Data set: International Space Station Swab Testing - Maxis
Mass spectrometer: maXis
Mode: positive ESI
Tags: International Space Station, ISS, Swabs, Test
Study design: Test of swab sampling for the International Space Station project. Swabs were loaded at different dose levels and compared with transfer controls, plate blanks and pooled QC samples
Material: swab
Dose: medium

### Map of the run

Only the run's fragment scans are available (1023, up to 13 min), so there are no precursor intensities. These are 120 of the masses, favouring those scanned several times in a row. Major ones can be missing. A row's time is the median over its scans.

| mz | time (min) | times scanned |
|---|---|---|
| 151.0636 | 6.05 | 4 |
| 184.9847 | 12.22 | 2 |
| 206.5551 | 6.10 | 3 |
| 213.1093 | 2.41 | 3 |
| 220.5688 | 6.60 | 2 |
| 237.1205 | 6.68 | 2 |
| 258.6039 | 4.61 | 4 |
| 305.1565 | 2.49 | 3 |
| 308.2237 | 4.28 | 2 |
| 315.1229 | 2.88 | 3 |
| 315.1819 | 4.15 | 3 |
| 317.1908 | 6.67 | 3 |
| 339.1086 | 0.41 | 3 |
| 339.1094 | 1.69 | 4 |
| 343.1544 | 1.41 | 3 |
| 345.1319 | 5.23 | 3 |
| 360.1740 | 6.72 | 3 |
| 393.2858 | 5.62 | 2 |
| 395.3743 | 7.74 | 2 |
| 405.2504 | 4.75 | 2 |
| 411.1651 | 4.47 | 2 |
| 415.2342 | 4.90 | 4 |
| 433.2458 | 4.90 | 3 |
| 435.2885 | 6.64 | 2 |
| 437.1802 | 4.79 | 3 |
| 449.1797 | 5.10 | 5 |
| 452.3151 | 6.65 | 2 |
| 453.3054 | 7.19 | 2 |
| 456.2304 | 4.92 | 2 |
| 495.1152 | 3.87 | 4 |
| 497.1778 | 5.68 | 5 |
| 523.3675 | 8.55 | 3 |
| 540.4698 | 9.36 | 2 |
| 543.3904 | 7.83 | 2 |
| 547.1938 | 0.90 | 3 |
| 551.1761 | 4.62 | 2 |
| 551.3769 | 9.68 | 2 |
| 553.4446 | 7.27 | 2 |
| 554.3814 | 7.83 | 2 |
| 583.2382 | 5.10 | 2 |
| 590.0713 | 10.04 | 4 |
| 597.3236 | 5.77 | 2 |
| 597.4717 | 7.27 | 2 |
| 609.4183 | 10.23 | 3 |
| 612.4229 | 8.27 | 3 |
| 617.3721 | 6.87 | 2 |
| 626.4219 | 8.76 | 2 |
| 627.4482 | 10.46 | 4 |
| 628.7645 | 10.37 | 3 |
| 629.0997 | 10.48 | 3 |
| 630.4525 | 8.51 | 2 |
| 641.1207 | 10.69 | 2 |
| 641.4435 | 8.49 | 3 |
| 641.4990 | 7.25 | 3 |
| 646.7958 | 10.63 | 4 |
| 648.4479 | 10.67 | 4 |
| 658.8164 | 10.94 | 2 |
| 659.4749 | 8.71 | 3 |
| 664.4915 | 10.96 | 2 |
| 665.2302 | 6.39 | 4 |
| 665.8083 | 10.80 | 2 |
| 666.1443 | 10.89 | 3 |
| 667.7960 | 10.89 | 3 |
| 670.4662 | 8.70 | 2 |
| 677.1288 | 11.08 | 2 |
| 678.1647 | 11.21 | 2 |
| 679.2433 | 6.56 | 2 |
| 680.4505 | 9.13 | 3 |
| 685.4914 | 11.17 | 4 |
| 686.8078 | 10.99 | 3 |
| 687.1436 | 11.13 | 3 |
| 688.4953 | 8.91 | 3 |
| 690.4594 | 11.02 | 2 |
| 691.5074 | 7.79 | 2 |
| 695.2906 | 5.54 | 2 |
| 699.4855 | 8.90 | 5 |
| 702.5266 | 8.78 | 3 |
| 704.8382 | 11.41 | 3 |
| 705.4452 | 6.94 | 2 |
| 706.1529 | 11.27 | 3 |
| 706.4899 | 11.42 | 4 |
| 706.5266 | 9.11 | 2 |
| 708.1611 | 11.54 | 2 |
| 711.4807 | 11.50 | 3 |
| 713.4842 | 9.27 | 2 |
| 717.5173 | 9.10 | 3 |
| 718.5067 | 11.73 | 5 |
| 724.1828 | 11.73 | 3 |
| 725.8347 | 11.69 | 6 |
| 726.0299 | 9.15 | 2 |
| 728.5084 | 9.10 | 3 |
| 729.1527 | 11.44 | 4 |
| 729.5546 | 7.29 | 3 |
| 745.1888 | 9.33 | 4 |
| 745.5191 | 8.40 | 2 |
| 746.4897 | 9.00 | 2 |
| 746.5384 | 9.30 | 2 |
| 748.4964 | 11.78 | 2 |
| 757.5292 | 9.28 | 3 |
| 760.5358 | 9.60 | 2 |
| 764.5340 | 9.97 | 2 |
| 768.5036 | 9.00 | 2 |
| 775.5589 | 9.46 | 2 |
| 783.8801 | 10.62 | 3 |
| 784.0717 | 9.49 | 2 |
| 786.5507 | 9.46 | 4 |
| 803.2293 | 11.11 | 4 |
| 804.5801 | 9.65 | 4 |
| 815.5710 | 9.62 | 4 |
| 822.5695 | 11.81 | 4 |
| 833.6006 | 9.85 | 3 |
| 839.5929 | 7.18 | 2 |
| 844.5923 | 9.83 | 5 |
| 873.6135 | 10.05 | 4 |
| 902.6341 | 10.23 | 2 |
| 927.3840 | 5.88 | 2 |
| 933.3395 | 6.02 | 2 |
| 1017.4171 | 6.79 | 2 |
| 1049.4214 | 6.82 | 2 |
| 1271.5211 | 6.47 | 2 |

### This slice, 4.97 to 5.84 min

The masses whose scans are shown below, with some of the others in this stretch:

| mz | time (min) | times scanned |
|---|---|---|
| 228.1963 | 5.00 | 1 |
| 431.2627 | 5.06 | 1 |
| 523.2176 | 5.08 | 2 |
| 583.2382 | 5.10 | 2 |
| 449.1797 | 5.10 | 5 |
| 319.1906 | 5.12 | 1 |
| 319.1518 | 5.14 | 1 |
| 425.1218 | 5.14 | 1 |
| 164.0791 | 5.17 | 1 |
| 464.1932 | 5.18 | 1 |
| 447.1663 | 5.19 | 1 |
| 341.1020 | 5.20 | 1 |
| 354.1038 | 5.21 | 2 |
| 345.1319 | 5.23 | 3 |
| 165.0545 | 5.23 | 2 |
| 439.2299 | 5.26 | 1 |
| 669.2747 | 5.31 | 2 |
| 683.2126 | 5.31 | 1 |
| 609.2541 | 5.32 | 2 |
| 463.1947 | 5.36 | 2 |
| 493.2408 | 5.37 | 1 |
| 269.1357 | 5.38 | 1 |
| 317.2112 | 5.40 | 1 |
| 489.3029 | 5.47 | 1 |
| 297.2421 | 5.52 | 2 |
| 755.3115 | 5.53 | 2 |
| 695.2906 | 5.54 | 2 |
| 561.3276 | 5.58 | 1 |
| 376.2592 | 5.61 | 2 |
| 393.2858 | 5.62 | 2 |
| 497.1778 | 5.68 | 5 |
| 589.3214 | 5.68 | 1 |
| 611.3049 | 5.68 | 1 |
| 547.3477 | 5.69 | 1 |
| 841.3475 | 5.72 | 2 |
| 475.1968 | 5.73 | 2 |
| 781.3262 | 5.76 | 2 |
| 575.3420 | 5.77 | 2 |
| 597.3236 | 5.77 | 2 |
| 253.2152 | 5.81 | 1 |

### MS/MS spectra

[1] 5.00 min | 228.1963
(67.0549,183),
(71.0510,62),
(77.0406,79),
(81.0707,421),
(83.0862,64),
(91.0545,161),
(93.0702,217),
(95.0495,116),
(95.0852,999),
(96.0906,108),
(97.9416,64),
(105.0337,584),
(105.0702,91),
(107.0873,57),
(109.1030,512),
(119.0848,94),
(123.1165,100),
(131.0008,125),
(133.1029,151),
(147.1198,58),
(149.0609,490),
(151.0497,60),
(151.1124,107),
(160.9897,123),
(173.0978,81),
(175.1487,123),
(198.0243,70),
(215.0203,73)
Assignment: C13H26NO2+; most likely C13H22O2 as [M+NH4]+. No structure assigned. Confidence 0.92.
Annotated peaks:
- m/z 175.1487 C13H19+ (2 H2O + NH3 lost)
- m/z 151.1124 C10H15O+
- m/z 133.1029 C10H13+
- m/z 123.1165 C9H15+ (C4H11NO2 lost)
- m/z 119.0848 C9H11+
- m/z 109.1030 C8H13+ (C5H13NO2 lost)
- m/z 107.0873 C8H11+
- m/z 105.0702 C8H9+
- m/z 95.0852 C7H11+ (C6H15NO2 lost)
- m/z 95.0495 C6H7O+
- m/z 93.0702 C7H9+
- m/z 91.0545 C7H7+
- m/z 83.0862 C6H11+ (C7H15NO2 lost)
- m/z 81.0707 C6H9+ (C7H17NO2 lost)
- m/z 77.0406 C6H5+
- m/z 71.0510 C4H7O+ (C9H19NO lost)
- m/z 67.0549 C5H7+ (C8H19NO2 lost)

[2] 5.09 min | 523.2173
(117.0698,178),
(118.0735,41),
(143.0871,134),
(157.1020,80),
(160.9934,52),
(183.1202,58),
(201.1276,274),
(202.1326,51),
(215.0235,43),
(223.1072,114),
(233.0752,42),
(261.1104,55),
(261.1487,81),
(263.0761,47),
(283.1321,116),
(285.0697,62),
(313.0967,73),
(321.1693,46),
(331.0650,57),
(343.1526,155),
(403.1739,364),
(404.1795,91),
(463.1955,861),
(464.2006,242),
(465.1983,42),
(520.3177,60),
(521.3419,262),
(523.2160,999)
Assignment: C24H36NaO11+; most likely C24H36O11 as [M+Na]+. No structure assigned. Confidence 0.90.
Annotated peaks:
- m/z 523.2160 C24H36NaO11+ (precursor)
- m/z 463.1955 C22H32NaO9+ (C2H4O2 lost)
- m/z 343.1526 C18H24NaO5+ (C6H12O6 lost)
- m/z 157.1020 C12H13+
- m/z 143.0871 C11H11+
- m/z 117.0698 C9H9+

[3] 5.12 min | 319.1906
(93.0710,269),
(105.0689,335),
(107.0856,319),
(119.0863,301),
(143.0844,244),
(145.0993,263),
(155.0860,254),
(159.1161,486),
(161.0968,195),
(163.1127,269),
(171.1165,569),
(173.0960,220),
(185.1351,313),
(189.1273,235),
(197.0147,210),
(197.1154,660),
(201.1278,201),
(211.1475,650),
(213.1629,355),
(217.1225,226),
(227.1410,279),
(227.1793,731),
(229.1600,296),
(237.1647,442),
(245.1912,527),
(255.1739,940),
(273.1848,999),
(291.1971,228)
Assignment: C19H27O4+; most likely C19H26O4 as [M+H]+. No structure assigned. Confidence 0.79.
Annotated peaks:
- m/z 291.1971 C18H27O3+ (CO lost)
- m/z 273.1848 C18H25O2+ (CH2O2 lost)
- m/z 255.1739 C18H23O+ (CH2O2 + H2O lost)
- m/z 245.1912 C17H25O+ (C2H2O3 lost)
- m/z 237.1647 C18H21+
- m/z 229.1600 C16H21O+ (C3H6O3 lost)
- m/z 227.1793 C17H23+ (C2H4O4 lost)
- m/z 217.1225 C14H17O2+ (C5H10O2 lost)
- m/z 213.1629 C16H21+ (C3H6O4 lost)
- m/z 211.1475 C16H19+ (C3H8O4 lost)
- m/z 201.1278 C14H17O+ (C5H10O3 lost)
- m/z 189.1273 C13H17O+ (C6H10O3 lost)
- m/z 185.1351 C14H17+ (C5H10O4 lost)
- m/z 173.0960 C12H13O+ (C7H14O3 lost)
- m/z 171.1165 C13H15+ (C6H12O4 lost)
- m/z 163.1127 C11H15O+ (C8H12O3 lost)
- m/z 161.0968 C11H13O+ (C8H14O3 lost)
- m/z 159.1161 C12H15+ (C7H12O4 lost)
- m/z 155.0860 C12H11+ (C7H16O4 lost)
- m/z 143.0844 C11H11+ (C8H16O4 lost)
- m/z 119.0863 C9H11+
- m/z 107.0856 C8H11+
- m/z 105.0689 C8H9+
- m/z 93.0710 C7H9+

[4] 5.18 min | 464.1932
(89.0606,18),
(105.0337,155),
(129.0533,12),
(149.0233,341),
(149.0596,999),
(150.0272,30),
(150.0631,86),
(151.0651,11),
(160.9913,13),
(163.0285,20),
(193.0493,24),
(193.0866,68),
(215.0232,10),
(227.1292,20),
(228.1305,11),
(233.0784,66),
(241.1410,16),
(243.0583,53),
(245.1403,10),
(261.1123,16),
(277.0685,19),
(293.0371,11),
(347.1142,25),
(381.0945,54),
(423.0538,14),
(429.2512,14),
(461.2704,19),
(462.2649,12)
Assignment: C23H30NO9+; most likely C23H26O9 as [M+NH4]+. No structure assigned. Confidence 0.97.
Annotated peaks:
- m/z 193.0866 C11H13O3+
- m/z 149.0596 C9H9O2+
- m/z 149.0233 C8H5O3+
- m/z 105.0337 C7H5O+
Possible structures for C23H26O9 [M+NH4]+ (probability):
- O=C(OCCOCCOC(=O)c1ccccc1C(=O)OCCOCCO)c1ccccc1 (in silico), p=0.23
- something else, p=0.77

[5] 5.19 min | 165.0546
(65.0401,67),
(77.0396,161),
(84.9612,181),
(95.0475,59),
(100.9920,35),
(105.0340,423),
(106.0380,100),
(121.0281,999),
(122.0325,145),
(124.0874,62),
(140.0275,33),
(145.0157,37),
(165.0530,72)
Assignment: Ion formula C9H9O3+; adduct and structure open. Confidence 0.99.
Annotated peaks:
- m/z 121.0281 C7H5O2+ (C2H4O lost)
- m/z 105.0340 C7H5O+ (C2H4O2 lost)
- m/z 77.0396 C6H5+ (C3H4O3 lost)
- m/z 65.0401 C5H5+ (C4H4O3 lost)

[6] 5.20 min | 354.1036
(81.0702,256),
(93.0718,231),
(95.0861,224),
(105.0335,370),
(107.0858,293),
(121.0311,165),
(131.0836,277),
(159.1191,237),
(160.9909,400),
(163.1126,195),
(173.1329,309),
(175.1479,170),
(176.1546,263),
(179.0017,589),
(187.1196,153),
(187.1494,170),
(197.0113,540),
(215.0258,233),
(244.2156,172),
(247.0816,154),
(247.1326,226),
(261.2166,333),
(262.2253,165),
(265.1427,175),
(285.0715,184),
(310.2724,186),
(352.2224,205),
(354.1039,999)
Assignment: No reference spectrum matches. Tentative formulas, best first: C16H21ClN3O2S+, score 0.09. Small ions: 93.0718 C7H9+.

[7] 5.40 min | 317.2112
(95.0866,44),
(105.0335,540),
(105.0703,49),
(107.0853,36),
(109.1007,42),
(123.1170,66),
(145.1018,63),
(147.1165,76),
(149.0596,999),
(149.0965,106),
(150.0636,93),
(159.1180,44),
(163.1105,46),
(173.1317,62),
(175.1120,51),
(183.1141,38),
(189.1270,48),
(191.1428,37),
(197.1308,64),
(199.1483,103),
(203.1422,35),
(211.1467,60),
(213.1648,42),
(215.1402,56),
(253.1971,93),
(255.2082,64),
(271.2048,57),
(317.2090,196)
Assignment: Ion formula C20H29O3+; adduct and structure open. Confidence 0.94.
Annotated peaks:
- m/z 317.2090 C20H29O3+ (precursor)
- m/z 271.2048 C19H27O+ (CH2O2 lost)
- m/z 253.1971 C19H25+ (CH2O2 + H2O lost)
- m/z 213.1648 C16H21+ (C4H8O3 lost)
- m/z 211.1467 C16H19+ (C4H10O3 lost)
- m/z 199.1483 C15H19+ (C5H10O3 lost)
- m/z 197.1308 C15H17+ (C5H12O3 lost)
- m/z 189.1270 C13H17O+ (C7H12O2 lost)
- m/z 175.1120 C12H15O+ (C8H14O2 lost)
- m/z 173.1317 C13H17+ (C7H12O3 lost)
- m/z 163.1105 C11H15O+ (C9H14O2 lost)
- m/z 159.1180 C12H15+ (C8H14O3 lost)
- m/z 149.0965 C10H13O+ (C10H16O2 lost)
- m/z 149.0596 C9H9O2+ (C11H20O lost)
- m/z 147.1165 C11H15+ (C9H14O3 lost)
- m/z 145.1018 C11H13+ (C9H16O3 lost)
- m/z 123.1170 C9H15+ (C11H14O3 lost)
- m/z 109.1007 C8H13+
- m/z 105.0703 C8H9+
- m/z 105.0335 C7H5O+
- m/z 95.0866 C7H11+

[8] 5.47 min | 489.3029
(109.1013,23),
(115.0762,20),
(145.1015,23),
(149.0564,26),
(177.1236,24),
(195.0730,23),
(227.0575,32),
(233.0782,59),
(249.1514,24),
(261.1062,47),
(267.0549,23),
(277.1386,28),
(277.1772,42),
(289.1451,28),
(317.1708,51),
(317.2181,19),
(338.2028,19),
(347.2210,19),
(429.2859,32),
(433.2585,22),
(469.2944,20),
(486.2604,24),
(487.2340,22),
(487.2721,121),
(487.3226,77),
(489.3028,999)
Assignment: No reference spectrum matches. No formula scored well. Neutral losses: HF to 469.2944, C2H4O2 to 429.2859.

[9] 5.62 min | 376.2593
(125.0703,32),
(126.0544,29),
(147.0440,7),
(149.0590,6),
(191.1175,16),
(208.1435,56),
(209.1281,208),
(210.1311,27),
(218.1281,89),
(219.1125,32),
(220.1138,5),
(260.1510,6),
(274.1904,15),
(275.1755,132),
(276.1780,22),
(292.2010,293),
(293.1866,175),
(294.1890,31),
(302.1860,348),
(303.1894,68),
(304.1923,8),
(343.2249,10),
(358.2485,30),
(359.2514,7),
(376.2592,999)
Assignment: [M+H]+ of C21H33N3O3, probably CC(C)(C)C(=O)Nc1cc(NC(=O)C(C)(C)C)cc(NC(=O)C(C)(C)C)c1. Confidence 0.71.
Annotated peaks:
- m/z 376.2592 C21H34N3O3+ (precursor)
- m/z 358.2485 C21H32N3O2+ (H2O lost)
- m/z 302.1860 C17H24N3O2+ (C4H10O lost)
- m/z 293.1866 C16H25N2O3+ (C5H9N lost)
- m/z 292.2010 C16H26N3O2+ (*Nc1cc(NC(=O)C(C)(C)C)cc(NC(=O)C(C)(C)C)c1)
- m/z 275.1755 C16H23N2O2+ (*c1cc(NC(=O)C(C)(C)C)cc(NC(=O)C(C)(C)C)c1)
- m/z 274.1904 C16H24N3O+ (C5H10O2 lost)
- m/z 219.1125 C12H15N2O2+ (C9H19NO lost)
- m/z 218.1281 C12H16N3O+ (C9H18O2 lost)
- m/z 209.1281 C11H17N2O2+ (C10H17NO lost)
- m/z 208.1435 C11H18N3O+ (C10H16O2 lost)
- m/z 191.1175 C11H15N2O+ (C10H19NO2 lost)
- m/z 126.0544 C6H8NO2+
- m/z 125.0703 C6H9N2O+
Possible structures for C21H33N3O3 [M+H]+ (probability):
- CC(C)(C)C(=O)Nc1cc(NC(=O)C(C)(C)C)cc(NC(=O)C(C)(C)C)c1, p=0.71
- something else, p=0.29

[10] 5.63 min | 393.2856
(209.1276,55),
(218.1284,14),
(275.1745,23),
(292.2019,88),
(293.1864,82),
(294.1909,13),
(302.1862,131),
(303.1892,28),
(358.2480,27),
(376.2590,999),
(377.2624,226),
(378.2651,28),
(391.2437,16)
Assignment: Comes out with scan 9, and the two masses fit one molecule, C21H33N3O3, as [M+H]+ there and [M+NH4]+ here. [M+NH4]+ of C21H33N3O3; best candidate, uncertain: CC(C)(C)C(=O)Nc1cc(NC(=O)C(C)(C)C)cc(NC(=O)C(C)(C)C)c1. Confidence 0.67. Likely class: Benzene and substituted derivatives.
Annotated peaks:
- m/z 376.2590 C21H34N3O3+ (NH3 lost)
- m/z 293.1864 C16H25N2O3+ (C5H12N2 lost)
- m/z 292.2019 C16H26N3O2+ (C5H11NO lost)
- m/z 209.1276 C11H17N2O2+ (C10H20N2O lost)
Possible structures for C21H33N3O3 [M+NH4]+ (probability):
- CC(C)(C)C(=O)Nc1cc(NC(=O)C(C)(C)C)cc(NC(=O)C(C)(C)C)c1, p=0.67
- N-[3,5-bis(2-methylbutanoylamino)phenyl]-2-methylbutanamide, CCC(C)C(=O)Nc1cc(NC(=O)C(C)CC)cc(NC(=O)C(C)CC)c1, p=0.05
- something else, p=0.28

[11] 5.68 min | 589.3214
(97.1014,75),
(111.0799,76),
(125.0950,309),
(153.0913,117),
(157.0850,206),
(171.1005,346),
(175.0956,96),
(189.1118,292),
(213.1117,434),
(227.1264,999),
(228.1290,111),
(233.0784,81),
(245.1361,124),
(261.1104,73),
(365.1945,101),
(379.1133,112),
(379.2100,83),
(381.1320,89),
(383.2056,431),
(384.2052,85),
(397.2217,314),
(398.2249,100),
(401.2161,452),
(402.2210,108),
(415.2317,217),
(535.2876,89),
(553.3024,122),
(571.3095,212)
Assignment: Best ion formula, uncertain: C29H49O12+.
Annotated peaks:
- m/z 571.3095 C29H47O11+ (H2O lost)
- m/z 553.3024 C29H45O10+ (2 H2O lost)
- m/z 535.2876 C29H43O9+ (3 H2O lost)
- m/z 415.2317 C21H35O8+ (C8H14O4 lost)
- m/z 401.2161 C20H33O8+ (C9H16O4 lost)
- m/z 397.2217 C21H33O7+ (C8H16O5 lost)
- m/z 383.2056 C20H31O7+
- m/z 379.2100 C21H31O6+
- m/z 365.1945 C20H29O6+
- m/z 261.1104 C15H17O4+
- m/z 245.1361 C19H17+
- m/z 227.1264 C12H19O4+
- m/z 213.1117 C11H17O4+
- m/z 189.1118 C9H17O4+
- m/z 175.0956 C8H15O4+
- m/z 171.1005 C9H15O3+
- m/z 157.0850 C8H13O3+
- m/z 153.0913 C9H13O2+
- m/z 125.0950 C8H13O+
- m/z 111.0799 C7H11O+
- m/z 97.1014 C7H13+

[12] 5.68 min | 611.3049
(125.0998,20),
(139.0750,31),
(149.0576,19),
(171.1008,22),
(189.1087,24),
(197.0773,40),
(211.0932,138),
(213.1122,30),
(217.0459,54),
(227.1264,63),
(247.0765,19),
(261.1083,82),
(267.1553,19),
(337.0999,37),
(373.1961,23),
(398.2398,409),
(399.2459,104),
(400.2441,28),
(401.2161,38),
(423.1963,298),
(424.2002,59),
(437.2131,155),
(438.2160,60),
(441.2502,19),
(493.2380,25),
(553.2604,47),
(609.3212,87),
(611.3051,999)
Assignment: Best ion formula, uncertain: C29H48NaO12+.
Annotated peaks:
- m/z 611.3051 C29H48NaO12+ (precursor)
- m/z 493.2380 C24H38NaO9+ (C5H10O3 lost)
- m/z 437.2131 C21H34NaO8+ (C8H14O4 lost)
- m/z 423.1963 C20H32NaO8+ (C9H16O4 lost)
- m/z 373.1961 C20H30NaO5+
- m/z 267.1553 C13H24NaO4+
- m/z 261.1083 C13H18NaO4+
- m/z 217.0459 C10H10NaO4+
- m/z 211.0932 C9H16NaO4+
- m/z 197.0773 C8H14NaO4+
- m/z 149.0576 C7H10NaO2+

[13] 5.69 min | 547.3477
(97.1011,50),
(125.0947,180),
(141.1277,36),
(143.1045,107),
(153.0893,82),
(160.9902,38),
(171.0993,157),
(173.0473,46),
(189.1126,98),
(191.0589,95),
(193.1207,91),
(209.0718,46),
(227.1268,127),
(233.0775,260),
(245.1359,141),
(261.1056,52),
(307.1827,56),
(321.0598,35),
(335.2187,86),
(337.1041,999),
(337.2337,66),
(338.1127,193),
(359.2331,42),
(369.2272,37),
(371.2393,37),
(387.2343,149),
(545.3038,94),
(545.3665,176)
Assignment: Best ion formula, uncertain: C28H51O10+. Another ion of the same compound would help confirm this. Some main peaks are unassigned, so the spectrum may be mixed.

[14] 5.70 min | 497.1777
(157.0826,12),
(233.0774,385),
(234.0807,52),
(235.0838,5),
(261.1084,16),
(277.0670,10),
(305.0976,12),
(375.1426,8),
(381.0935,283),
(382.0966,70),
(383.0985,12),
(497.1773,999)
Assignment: C25H30NaO9+; most likely C25H30O9 as [M+Na]+. No structure assigned. Confidence 0.92. Likely class: Benzene and substituted derivatives.
Annotated peaks:
- m/z 497.1773 C25H30NaO9+ (precursor)
- m/z 381.0935 C19H18NaO7+ (C6H12O2 lost)
- m/z 261.1084 C13H18NaO4+
- m/z 233.0774 C11H14NaO4+

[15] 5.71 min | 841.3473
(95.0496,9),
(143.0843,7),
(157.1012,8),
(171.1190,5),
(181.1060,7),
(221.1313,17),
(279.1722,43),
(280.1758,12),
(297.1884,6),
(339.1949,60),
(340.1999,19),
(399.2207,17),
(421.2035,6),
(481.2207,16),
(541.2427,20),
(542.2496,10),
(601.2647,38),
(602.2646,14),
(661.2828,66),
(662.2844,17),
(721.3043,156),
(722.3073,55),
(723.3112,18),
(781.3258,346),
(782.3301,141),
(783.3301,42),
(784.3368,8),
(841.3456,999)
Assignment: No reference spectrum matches. No formula scored well. Neutral losses: C2H4O2 to 781.3258, C6H12O6 to 661.2828.

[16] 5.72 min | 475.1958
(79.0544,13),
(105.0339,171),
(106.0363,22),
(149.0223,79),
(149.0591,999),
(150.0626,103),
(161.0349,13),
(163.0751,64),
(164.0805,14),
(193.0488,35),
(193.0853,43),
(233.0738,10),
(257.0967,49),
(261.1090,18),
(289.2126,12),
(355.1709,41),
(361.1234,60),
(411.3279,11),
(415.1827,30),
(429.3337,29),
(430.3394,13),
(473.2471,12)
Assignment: Comes out with scan 14, and together they fit one molecule, C25H30O9, as [M+Na]+ there and [M+H]+ here. So this ion is probably C25H31O9+.
Annotated peaks:
- m/z 257.0967 C19H13O+
- m/z 193.0853 C11H13O3+
- m/z 163.0751 C10H11O2+
- m/z 149.0591 C9H9O2+
- m/z 149.0223 C8H5O3+
- m/z 105.0339 C7H5O+

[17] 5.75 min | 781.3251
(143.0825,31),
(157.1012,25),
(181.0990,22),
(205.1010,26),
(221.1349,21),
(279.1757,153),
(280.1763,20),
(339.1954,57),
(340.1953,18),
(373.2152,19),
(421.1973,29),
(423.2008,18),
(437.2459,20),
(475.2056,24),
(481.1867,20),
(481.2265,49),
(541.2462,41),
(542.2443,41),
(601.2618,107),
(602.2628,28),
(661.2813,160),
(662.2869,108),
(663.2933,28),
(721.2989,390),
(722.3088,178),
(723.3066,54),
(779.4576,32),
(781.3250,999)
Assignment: C36H54NaO17+; most likely C36H54O17 as [M+Na]+. No structure assigned. Confidence 0.84.
Annotated peaks:
- m/z 781.3250 C36H54NaO17+ (precursor)
- m/z 721.2989 C34H50NaO15+ (C2H4O2 lost)
- m/z 601.2618 C30H42NaO11+ (C6H12O6 lost)
- m/z 475.2056 C18H35O14+
- m/z 221.1349 C17H17+

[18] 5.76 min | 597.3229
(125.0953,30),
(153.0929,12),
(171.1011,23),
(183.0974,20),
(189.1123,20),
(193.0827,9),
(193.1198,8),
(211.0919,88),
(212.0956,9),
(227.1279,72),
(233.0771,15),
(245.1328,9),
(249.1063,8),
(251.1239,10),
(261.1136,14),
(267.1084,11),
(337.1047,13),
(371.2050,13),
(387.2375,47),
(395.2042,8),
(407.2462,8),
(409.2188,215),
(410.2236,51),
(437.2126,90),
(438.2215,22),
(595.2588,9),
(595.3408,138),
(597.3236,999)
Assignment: Best ion formula, uncertain: C29H50NaO11+.
Annotated peaks:
- m/z 597.3236 C29H50NaO11+ (precursor)
- m/z 437.2126 C21H34NaO8+ (C8H16O3 lost)
- m/z 267.1084 C10H19O8+
- m/z 251.1239 C12H20NaO4+
- m/z 233.0771 C11H14NaO4+
- m/z 193.0827 C9H14NaO3+
- m/z 189.1123 C9H17O4+
- m/z 153.0929 C9H13O2+

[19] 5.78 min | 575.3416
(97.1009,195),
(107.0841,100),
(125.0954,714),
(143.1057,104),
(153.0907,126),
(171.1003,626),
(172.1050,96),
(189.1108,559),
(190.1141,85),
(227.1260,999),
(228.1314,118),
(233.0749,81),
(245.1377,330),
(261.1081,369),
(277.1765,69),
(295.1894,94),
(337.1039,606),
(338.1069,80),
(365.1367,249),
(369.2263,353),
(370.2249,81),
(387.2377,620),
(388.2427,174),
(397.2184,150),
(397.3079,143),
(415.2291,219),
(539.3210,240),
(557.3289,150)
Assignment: Best ion formula, uncertain: C29H51O11+.
Annotated peaks:
- m/z 557.3289 C29H49O10+ (H2O lost)
- m/z 539.3210 C29H47O9+ (2 H2O lost)
- m/z 415.2291 C21H35O8+ (C8H16O3 lost)
- m/z 397.3079 C27H41O2+
- m/z 387.2377 C20H35O7+ (C9H16O4 lost)
- m/z 369.2263 C20H33O6+
- m/z 295.1894 C17H27O4+
- m/z 245.1377 C12H21O5+
- m/z 227.1260 C12H19O4+
- m/z 189.1108 C9H17O4+
- m/z 171.1003 C9H15O3+
- m/z 153.0907 C9H13O2+
- m/z 143.1057 C8H15O2+
- m/z 125.0954 C8H13O+
- m/z 107.0841 C8H11+
- m/z 97.1009 C7H13+

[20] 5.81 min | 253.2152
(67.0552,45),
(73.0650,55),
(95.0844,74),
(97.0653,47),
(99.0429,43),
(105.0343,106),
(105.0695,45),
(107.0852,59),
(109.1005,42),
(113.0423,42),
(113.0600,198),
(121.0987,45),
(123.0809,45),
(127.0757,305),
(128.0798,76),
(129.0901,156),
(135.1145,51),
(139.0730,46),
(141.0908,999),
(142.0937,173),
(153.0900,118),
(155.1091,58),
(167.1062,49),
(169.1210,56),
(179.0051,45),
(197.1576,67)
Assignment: C16H29O2+; most likely C16H28O2 as [M+H]+. No structure assigned. Confidence 0.84.
Annotated peaks:
- m/z 169.1210 C10H17O2+ (C6H12 lost)
- m/z 167.1062 C10H15O2+ (C6H14 lost)
- m/z 153.0900 C9H13O2+ (C7H16 lost)
- m/z 141.0908 C8H13O2+ (C8H16 lost)
- m/z 129.0901 C7H13O2+ (C9H16 lost)
- m/z 127.0757 C7H11O2+ (C9H18 lost)
- m/z 123.0809 C8H11O+ (C8H18O lost)
- m/z 113.0600 C6H9O2+ (C10H20 lost)
- m/z 109.1005 C8H13+ (C8H16O2 lost)
- m/z 107.0852 C8H11+ (C8H18O2 lost)
- m/z 105.0695 C8H9+
- m/z 99.0429 C5H7O2+ (C11H22 lost)
- m/z 97.0653 C6H9O+ (C10H20O lost)
- m/z 95.0844 C7H11+ (C9H18O2 lost)
- m/z 73.0650 C4H9O+ (C12H20O lost)
- m/z 67.0552 C5H7+ (C11H22O2 lost)

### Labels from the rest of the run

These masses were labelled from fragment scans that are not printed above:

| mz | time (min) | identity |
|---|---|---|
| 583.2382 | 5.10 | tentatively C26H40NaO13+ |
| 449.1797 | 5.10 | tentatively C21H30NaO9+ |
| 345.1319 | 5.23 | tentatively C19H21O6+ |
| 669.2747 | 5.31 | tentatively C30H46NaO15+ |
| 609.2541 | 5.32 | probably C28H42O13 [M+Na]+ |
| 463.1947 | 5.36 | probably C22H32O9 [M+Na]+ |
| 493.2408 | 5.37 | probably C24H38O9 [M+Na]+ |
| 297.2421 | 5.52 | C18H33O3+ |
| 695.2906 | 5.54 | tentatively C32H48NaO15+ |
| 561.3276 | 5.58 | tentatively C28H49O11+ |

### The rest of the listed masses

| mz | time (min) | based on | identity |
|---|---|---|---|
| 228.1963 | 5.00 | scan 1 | probably C13H22O2 [M+NH4]+ |
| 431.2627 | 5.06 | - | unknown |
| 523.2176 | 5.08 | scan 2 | probably C24H36O11 [M+Na]+ |
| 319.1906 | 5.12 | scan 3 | probably C19H26O4 [M+H]+ |
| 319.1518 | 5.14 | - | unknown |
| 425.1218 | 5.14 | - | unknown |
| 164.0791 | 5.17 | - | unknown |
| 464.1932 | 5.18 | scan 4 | probably C23H26O9 [M+NH4]+ |
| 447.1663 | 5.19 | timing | probably [M+H]+ of the molecule that gives 464.1932 (C23H26O9) |
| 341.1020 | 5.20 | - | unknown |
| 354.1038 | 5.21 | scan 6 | unknown |
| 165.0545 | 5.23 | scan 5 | C9H9O3+ |
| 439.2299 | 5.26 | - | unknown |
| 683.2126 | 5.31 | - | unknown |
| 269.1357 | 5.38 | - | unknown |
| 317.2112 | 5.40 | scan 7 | C20H29O3+ |
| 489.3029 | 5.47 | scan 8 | unknown |
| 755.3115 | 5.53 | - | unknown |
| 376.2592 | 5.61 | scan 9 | likely CC(C)(C)C(=O)Nc1cc(NC(=O)C(C)(C)C)cc(NC(=O)C(C)(C)C)c1, C21H33N3O3 [M+H]+, usually a lab contaminant |
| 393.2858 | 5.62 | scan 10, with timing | probably [M+NH4]+ of the molecule that gives 376.2592 (C21H33N3O3), usually a lab contaminant |
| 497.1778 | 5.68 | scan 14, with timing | probably [M+Na]+ of the molecule that gives 475.1968 (C25H30O9) |
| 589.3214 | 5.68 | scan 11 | tentatively C29H49O12+ |
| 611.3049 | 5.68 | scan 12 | tentatively C29H48NaO12+ |
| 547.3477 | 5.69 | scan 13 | tentatively C28H51O10+ (the spectrum may be mixed) |
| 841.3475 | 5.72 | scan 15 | unknown |
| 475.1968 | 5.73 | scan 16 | probably C25H30O9 [M+H]+ |
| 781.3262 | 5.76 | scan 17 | probably C36H54O17 [M+Na]+ |
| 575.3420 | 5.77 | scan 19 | tentatively C29H51O11+ |
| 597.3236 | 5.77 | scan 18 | tentatively C29H50NaO11+ |
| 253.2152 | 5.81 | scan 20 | probably C16H28O2 [M+H]+ |

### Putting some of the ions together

- At 5.18 min, 2 masses probably come from one molecule, C23H26O9: 464.1932 [M+NH4]+ and 447.1663 [M+H]+.
- At 5.61 min, 2 masses probably come from one molecule, likely CC(C)(C)C(=O)Nc1cc(NC(=O)C(C)(C)C)cc(NC(=O)C(C)(C)C)c1 (C21H33N3O3), usually a lab contaminant: 376.2592 [M+H]+ and 393.2858 [M+NH4]+.
- At 5.73 min, 2 masses probably come from one molecule, C25H30O9: 475.1968 [M+H]+ and 497.1778 [M+Na]+.